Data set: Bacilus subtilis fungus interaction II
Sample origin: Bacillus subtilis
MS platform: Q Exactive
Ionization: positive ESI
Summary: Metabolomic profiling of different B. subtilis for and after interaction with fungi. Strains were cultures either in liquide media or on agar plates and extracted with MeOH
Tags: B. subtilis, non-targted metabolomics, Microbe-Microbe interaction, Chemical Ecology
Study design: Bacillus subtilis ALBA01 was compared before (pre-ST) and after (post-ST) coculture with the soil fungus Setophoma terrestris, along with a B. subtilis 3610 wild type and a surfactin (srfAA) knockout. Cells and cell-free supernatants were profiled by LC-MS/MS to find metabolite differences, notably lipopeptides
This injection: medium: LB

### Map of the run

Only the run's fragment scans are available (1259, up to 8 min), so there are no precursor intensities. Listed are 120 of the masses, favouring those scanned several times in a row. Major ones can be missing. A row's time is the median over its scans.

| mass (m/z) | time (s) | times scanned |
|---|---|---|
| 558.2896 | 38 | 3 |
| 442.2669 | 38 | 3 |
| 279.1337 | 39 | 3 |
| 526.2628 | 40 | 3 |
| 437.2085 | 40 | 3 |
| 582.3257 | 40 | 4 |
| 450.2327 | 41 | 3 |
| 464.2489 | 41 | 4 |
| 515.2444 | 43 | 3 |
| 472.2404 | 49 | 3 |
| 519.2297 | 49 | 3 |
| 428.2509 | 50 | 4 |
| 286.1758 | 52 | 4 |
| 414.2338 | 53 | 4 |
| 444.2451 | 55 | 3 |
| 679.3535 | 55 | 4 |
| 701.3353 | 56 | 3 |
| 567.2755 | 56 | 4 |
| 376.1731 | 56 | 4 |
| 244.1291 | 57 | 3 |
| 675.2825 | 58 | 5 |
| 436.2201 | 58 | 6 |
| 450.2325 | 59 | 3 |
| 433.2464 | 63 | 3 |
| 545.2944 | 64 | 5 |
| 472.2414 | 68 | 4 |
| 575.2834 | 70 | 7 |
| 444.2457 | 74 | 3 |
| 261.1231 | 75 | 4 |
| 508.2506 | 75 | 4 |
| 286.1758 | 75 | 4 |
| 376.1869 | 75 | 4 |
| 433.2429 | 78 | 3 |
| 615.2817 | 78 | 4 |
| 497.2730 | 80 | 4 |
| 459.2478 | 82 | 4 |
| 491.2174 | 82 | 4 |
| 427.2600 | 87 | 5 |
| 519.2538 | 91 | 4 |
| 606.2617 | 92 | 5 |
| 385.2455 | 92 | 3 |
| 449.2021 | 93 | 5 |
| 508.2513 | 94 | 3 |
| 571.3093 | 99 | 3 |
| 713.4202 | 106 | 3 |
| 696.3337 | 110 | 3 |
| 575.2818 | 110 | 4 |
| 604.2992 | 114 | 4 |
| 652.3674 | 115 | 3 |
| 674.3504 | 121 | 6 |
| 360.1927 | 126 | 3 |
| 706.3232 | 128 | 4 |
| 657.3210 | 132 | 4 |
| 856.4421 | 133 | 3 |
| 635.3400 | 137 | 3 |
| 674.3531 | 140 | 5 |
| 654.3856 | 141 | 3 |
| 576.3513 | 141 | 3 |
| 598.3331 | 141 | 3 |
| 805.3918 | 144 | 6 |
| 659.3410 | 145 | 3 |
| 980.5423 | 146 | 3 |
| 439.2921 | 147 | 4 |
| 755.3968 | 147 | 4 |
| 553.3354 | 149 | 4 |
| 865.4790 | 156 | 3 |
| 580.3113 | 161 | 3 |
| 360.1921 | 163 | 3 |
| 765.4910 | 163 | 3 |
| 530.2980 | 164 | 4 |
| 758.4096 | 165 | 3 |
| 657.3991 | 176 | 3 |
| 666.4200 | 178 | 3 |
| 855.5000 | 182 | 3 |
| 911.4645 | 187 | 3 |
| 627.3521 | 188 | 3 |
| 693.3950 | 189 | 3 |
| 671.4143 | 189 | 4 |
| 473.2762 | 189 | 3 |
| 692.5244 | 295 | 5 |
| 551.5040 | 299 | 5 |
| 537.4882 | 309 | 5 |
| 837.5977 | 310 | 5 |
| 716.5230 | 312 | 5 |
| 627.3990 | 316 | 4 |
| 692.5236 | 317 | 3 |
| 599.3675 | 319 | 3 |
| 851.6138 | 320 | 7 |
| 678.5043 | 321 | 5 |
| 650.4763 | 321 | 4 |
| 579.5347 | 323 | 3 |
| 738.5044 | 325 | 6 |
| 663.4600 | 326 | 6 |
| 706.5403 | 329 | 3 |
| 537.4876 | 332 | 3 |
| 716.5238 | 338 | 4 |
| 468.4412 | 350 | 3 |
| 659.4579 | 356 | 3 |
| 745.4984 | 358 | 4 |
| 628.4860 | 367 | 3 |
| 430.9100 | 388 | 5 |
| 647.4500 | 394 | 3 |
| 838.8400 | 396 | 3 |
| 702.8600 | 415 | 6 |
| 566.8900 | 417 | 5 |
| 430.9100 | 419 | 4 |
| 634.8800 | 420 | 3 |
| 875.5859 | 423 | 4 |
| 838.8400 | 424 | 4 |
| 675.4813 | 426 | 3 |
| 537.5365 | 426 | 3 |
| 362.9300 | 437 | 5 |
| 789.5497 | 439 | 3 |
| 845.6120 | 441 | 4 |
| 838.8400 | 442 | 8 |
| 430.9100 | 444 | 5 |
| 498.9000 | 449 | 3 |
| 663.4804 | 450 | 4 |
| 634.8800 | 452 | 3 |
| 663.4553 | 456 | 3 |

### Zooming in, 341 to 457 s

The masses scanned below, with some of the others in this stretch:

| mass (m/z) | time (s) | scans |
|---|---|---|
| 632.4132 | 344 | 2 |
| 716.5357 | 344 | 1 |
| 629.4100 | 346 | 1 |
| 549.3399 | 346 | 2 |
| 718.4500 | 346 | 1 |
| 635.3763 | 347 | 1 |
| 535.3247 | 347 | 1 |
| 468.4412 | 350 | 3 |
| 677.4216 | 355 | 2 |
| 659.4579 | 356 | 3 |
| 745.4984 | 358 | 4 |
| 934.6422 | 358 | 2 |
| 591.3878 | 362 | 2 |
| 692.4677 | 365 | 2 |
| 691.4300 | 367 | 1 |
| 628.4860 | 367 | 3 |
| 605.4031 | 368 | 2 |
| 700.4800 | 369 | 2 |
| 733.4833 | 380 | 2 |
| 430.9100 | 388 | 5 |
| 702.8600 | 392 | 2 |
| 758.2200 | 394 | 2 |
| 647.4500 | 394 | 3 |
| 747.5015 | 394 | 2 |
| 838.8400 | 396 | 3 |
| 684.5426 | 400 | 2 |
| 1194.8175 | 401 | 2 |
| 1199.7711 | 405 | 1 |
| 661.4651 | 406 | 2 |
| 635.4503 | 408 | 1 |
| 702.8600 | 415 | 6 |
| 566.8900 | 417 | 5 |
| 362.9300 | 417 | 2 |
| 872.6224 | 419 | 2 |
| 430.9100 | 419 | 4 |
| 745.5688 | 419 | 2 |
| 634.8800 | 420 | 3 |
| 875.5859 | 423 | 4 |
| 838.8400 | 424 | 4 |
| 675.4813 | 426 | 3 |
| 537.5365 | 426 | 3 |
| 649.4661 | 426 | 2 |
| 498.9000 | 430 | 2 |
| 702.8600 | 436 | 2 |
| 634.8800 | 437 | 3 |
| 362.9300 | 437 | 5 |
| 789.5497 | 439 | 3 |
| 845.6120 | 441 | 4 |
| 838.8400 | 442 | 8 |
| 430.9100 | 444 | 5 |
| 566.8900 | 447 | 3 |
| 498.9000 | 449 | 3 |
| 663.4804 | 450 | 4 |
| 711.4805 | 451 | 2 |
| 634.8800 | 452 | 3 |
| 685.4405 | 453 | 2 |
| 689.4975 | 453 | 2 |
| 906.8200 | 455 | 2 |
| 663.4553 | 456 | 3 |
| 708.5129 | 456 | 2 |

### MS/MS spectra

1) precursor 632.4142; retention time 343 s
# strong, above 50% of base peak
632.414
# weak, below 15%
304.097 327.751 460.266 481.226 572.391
Tentative composition C34H59NNaO8+. Confidence 0.52.
Assigned peaks: 460.266 = C24H39NNaO6+; 572.391 = C32H55NNaO6+ (loss of C2H4O2); 632.414 = C34H59NNaO8+ (precursor)

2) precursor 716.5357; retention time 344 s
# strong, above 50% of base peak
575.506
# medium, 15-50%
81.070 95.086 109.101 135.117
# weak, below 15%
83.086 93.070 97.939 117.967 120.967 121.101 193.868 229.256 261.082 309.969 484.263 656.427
Fragments with one fitting formula: 135.117 C10H15+, 109.101 C8H13+, 95.086 C7H11+, 83.086 C6H11+, 81.070 C6H9+. No formula scored well. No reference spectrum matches.

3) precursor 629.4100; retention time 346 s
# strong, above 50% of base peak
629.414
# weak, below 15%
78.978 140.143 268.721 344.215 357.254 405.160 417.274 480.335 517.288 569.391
Neutral losses: C2H4O2 to 569.391. Fragments with one fitting formula: 140.143 C9H18N+. No formula scored well. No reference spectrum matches.

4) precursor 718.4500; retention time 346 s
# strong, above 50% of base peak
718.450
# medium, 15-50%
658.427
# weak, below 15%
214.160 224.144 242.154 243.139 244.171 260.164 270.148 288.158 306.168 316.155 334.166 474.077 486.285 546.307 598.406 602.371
Neutral losses: C2H4O2 to 658.427. Formula candidates: C40H64NO10+ 0.09. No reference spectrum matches.

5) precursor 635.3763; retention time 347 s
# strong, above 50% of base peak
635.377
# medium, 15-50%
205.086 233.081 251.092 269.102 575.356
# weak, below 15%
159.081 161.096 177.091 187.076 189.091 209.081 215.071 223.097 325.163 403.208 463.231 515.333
Tentative composition C33H56NaO10+. A better scan would help confirm this. Confidence 0.67.
Assigned peaks: 159.081 = C11H11O+; 161.096 = C11H13O+; 177.091 = C11H13O2+; 187.076 = C12H11O2+; 189.091 = C12H13O2+; 205.086 = C12H13O3+; 209.081 = C11H13O4+; 215.071 = C13H11O3+; 223.097 = C12H15O4+; 233.081 = C13H13O4+; 403.208 = C21H32NaO6+; 463.231 = C23H36NaO8+; 575.356 = C31H52NaO8+ (loss of C2H4O2); 635.377 = C33H56NaO10+ (precursor)

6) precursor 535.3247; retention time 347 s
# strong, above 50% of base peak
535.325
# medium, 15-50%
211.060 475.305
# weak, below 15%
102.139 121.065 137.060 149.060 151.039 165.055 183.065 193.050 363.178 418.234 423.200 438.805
Tentative composition C28H48NaO8+. A better scan would help confirm this. Confidence 0.76.
Assigned peaks: 121.065 = C8H9O+; 137.060 = C8H9O2+; 149.060 = C9H9O2+; 151.039 = C8H7O3+; 165.055 = C9H9O3+; 183.065 = C9H11O4+; 193.050 = C10H9O4+; 211.060 = C10H11O5+; 363.178 = C18H28NaO6+; 423.200 = C20H32NaO8+; 475.305 = C26H44NaO6+ (loss of C2H4O2); 535.325 = C28H48NaO8+ (precursor)

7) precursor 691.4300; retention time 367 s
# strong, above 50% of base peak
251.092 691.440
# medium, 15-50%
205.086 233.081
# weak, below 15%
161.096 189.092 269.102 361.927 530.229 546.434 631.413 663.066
Neutral losses: C2H4O2 to 631.413. Formula candidates: C39H64O8P+ 0.10. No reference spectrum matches.

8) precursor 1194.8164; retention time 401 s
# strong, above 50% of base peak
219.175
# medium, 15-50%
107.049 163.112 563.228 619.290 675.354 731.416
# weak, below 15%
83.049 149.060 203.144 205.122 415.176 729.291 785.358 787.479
Likely Antioxidant 1010, CC(C)(C)c1cc(CCC(=O)OCC(COC(=O)CCc2cc(C(C)(C)C)c(O)c(C(C)(C)C)c2)(COC(=O)CCc2cc(C(C)(C)C)c(O)c(C(C)(C)C)c2)COC(=O)CCc2cc(C(C)(C)C)c(O)c(C(C)(C)C)c2)cc(C(C)(C)C)c1O (C73H108O12, [M+NH4]+). Confidence 0.85.
Assigned peaks: 83.049 = C5H7O+; 107.049 = C7H7O+ hydroxybenzyl; 149.060 = C9H9O2+; 163.112 = C11H15O+; 203.144 = C14H19O+; 205.122 = C13H17O2+; 219.175 = C15H23O+ from *Cc1cc(C(C)(C)C)c(O)c(C(C)(C)C)c1; 415.176 = C23H27O7+; 675.354 = C40H51O9+; 729.291 = C41H45O12+; 731.416 = C44H59O9+; 785.358 = C45H53O12+; 787.479 = C48H67O9+
Chance of each structure for C73H108O12 [M+NH4]+: Antioxidant 1010, CC(C)(C)c1cc(CCC(=O)OCC(COC(=O)CCc2cc(C(C)(C)C)c(O)c(C(C)(C)C)c2)(COC(=O)CCc2cc(C(C)(C)C)c(O)c(C(C)(C)C)c2)COC(=O)CCc2cc(C(C)(C)C)c(O)c(C(C)(C)C)c2)cc(C(C)(C)C)c1O: 85%; other: 15%

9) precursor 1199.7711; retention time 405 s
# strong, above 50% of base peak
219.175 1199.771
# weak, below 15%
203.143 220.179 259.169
Comes out with scan 8, and the two masses fit one molecule, C73H108O12, as [M+NH4]+ there and [M+Na]+ here. Likely Antioxidant 1010, CC(C)(C)c1cc(CCC(=O)OCC(COC(=O)CCc2cc(C(C)(C)C)c(O)c(C(C)(C)C)c2)(COC(=O)CCc2cc(C(C)(C)C)c(O)c(C(C)(C)C)c2)COC(=O)CCc2cc(C(C)(C)C)c(O)c(C(C)(C)C)c2)cc(C(C)(C)C)c1O (C73H108O12, [M+Na]+). A better scan would help confirm this. Confidence 0.87.
Assigned peaks: 203.143 = C14H19O+; 219.175 = C15H23O+ from *Cc1cc(C(C)(C)C)c(O)c(C(C)(C)C)c1; 1199.771 = C73H108NaO12+ (precursor)
Chance of each structure for C73H108O12 [M+Na]+: Antioxidant 1010, CC(C)(C)c1cc(CCC(=O)OCC(COC(=O)CCc2cc(C(C)(C)C)c(O)c(C(C)(C)C)c2)(COC(=O)CCc2cc(C(C)(C)C)c(O)c(C(C)(C)C)c2)COC(=O)CCc2cc(C(C)(C)C)c(O)c(C(C)(C)C)c2)cc(C(C)(C)C)c1O: 87%; other: 13%

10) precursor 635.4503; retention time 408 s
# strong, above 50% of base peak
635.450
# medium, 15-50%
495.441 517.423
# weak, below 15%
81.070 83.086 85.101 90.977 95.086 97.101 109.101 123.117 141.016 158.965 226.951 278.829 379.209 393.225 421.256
Tentative composition C35H64NaO8+.
Assigned peaks: 81.070 = C6H9+; 83.086 = C6H11+; 85.101 = C6H13+; 95.086 = C7H11+; 97.101 = C7H13+; 109.101 = C8H13+; 123.117 = C9H15+; 141.016 = C4H6NaO4+; 379.209 = C19H32NaO6+; 393.225 = C20H34NaO6+; 421.256 = C22H38NaO6+; 635.450 = C35H64NaO8+ (precursor)

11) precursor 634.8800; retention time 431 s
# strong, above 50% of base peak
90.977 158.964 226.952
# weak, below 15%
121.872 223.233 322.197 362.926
Likely salt cluster ion. Confidence 0.80.

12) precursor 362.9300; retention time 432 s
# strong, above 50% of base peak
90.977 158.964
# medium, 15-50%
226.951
Likely salt cluster ion. Confidence 0.97.

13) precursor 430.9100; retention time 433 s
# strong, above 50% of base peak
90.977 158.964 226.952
Likely salt cluster ion. Confidence 0.80.

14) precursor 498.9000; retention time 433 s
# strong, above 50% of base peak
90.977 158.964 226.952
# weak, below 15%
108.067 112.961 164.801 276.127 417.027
Likely salt cluster ion. Confidence 0.96.

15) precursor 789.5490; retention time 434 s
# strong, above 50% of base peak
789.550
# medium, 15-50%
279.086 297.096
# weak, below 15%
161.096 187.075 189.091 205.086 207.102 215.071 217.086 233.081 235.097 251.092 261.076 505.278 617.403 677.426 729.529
Tentative composition C44H78NaO10+. Confidence 0.60.
Assigned peaks: 161.096 = C11H13O+; 189.091 = C12H13O2+; 205.086 = C12H13O3+; 207.102 = C12H15O3+; 215.071 = C13H11O3+; 217.086 = C13H13O3+; 233.081 = C13H13O4+; 251.092 = C13H15O5+; 505.278 = C26H42NaO8+; 617.403 = C34H58NaO8+; 677.426 = C36H62NaO10+; 729.529 = C42H74NaO8+ (loss of C2H4O2); 789.550 = C44H78NaO10+ (precursor)

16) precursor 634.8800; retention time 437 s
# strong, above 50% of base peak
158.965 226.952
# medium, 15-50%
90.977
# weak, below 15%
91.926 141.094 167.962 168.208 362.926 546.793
Likely salt cluster ion. Confidence 0.80.

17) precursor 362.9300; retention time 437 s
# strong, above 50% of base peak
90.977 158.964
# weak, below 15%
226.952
Likely salt cluster ion. Confidence 0.97.

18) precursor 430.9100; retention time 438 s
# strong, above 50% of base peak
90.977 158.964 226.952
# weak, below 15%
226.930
Likely salt cluster ion. Confidence 0.80.

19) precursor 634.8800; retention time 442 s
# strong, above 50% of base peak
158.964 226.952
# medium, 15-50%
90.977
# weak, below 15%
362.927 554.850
Likely salt cluster ion. Confidence 0.80.

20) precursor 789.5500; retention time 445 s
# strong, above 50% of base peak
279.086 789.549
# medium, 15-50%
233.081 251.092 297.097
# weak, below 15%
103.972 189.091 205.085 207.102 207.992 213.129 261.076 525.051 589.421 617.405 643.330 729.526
Tentative composition C44H78NaO10+. Confidence 0.60.
Assigned peaks: 189.091 = C12H13O2+; 207.102 = C12H15O3+; 213.129 = C15H17O+; 233.081 = C13H13O4+; 251.092 = C13H15O5+; 617.405 = C34H58NaO8+; 729.526 = C42H74NaO8+ (loss of C2H4O2); 789.549 = C44H78NaO10+ (precursor)

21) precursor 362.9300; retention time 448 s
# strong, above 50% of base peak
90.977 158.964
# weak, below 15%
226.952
Likely salt cluster ion. Confidence 0.97.

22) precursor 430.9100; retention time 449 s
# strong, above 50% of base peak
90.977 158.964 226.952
Likely salt cluster ion. Confidence 0.80.

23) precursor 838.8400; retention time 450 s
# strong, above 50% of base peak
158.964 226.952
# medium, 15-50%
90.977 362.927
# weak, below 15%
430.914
Likely salt cluster ion. A better scan would help confirm this. Confidence 0.62.

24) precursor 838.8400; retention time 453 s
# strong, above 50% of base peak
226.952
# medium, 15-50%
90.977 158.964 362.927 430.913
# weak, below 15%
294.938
Likely salt cluster ion. A better scan would help confirm this. Confidence 0.62.

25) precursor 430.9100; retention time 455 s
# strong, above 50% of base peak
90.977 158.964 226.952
Likely salt cluster ion. Confidence 0.80.

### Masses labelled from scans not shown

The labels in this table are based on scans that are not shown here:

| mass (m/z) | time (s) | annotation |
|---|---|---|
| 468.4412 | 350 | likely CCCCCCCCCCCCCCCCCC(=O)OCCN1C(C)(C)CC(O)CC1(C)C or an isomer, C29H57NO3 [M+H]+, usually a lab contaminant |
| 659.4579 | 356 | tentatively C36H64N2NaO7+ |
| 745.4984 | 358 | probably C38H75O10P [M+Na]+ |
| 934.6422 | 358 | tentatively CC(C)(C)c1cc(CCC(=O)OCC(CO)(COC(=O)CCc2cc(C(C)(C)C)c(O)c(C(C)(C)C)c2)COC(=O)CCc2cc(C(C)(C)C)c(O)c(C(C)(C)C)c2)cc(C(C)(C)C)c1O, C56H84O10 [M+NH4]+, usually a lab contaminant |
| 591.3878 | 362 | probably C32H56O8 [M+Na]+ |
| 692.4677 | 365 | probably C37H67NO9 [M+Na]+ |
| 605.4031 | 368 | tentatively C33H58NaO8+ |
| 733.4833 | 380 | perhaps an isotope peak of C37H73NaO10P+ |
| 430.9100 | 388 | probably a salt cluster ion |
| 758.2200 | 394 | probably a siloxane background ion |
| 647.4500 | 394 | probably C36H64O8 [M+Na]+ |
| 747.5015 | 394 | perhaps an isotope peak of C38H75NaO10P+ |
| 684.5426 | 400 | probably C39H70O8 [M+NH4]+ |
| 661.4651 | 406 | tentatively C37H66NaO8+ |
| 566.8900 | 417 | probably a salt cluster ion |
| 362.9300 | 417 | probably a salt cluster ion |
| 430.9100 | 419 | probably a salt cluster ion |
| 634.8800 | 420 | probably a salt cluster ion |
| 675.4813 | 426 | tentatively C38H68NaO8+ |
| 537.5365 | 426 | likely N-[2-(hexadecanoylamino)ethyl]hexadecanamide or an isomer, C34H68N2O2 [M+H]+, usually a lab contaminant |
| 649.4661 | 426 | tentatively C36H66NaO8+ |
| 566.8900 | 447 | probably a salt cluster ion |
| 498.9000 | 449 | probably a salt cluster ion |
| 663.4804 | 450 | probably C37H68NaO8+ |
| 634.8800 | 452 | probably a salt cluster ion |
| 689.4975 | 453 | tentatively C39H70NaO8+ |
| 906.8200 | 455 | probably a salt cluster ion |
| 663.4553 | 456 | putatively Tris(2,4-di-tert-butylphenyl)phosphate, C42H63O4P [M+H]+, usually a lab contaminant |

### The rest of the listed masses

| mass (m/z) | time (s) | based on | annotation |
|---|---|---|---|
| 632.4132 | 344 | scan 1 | tentatively C34H59NNaO8+ |
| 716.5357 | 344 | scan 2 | no label |
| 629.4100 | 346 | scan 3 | no label |
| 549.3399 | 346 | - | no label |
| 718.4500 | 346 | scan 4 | no label |
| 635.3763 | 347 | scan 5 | tentatively C33H56NaO10+ |
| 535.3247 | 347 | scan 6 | tentatively C28H48NaO8+ |
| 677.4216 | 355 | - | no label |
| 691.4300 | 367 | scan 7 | no label |
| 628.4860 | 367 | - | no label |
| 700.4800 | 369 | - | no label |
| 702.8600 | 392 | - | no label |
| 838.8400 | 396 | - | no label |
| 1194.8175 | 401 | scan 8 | likely Antioxidant 1010, C73H108O12 [M+NH4]+, usually a lab contaminant |
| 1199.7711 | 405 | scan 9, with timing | probably [M+Na]+ of the molecule that gives 1194.8175 (likely Antioxidant 1010), usually a lab contaminant |
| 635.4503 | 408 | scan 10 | tentatively C35H64NaO8+ |
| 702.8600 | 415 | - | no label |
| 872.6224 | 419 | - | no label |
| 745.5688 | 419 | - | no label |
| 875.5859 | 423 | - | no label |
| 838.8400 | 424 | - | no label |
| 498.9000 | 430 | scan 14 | probably a salt cluster ion |
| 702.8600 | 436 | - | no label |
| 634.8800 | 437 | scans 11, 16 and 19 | probably a salt cluster ion |
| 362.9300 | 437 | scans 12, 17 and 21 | probably a salt cluster ion |
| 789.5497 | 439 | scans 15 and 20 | tentatively C44H78NaO10+ |
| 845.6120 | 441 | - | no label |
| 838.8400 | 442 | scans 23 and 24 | probably a salt cluster ion |
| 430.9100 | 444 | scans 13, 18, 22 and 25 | probably a salt cluster ion |
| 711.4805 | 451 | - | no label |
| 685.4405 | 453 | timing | probably [M+Na]+ of the molecule that gives 663.4553 (putatively Tris(2,4-di-tert-butylphenyl)phosphate), usually a lab contaminant |
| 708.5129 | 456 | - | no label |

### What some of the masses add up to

- At 401 s, 2 masses probably come from one molecule, likely Antioxidant 1010 (C73H108O12), usually a lab contaminant: 1194.8175 [M+NH4]+ and 1199.7711 [M+Na]+.
- At 456 s, 2 masses probably come from one molecule, putatively Tris(2,4-di-tert-butylphenyl)phosphate (C42H63O4P), usually a lab contaminant: 663.4553 [M+H]+ and 685.4405 [M+Na]+.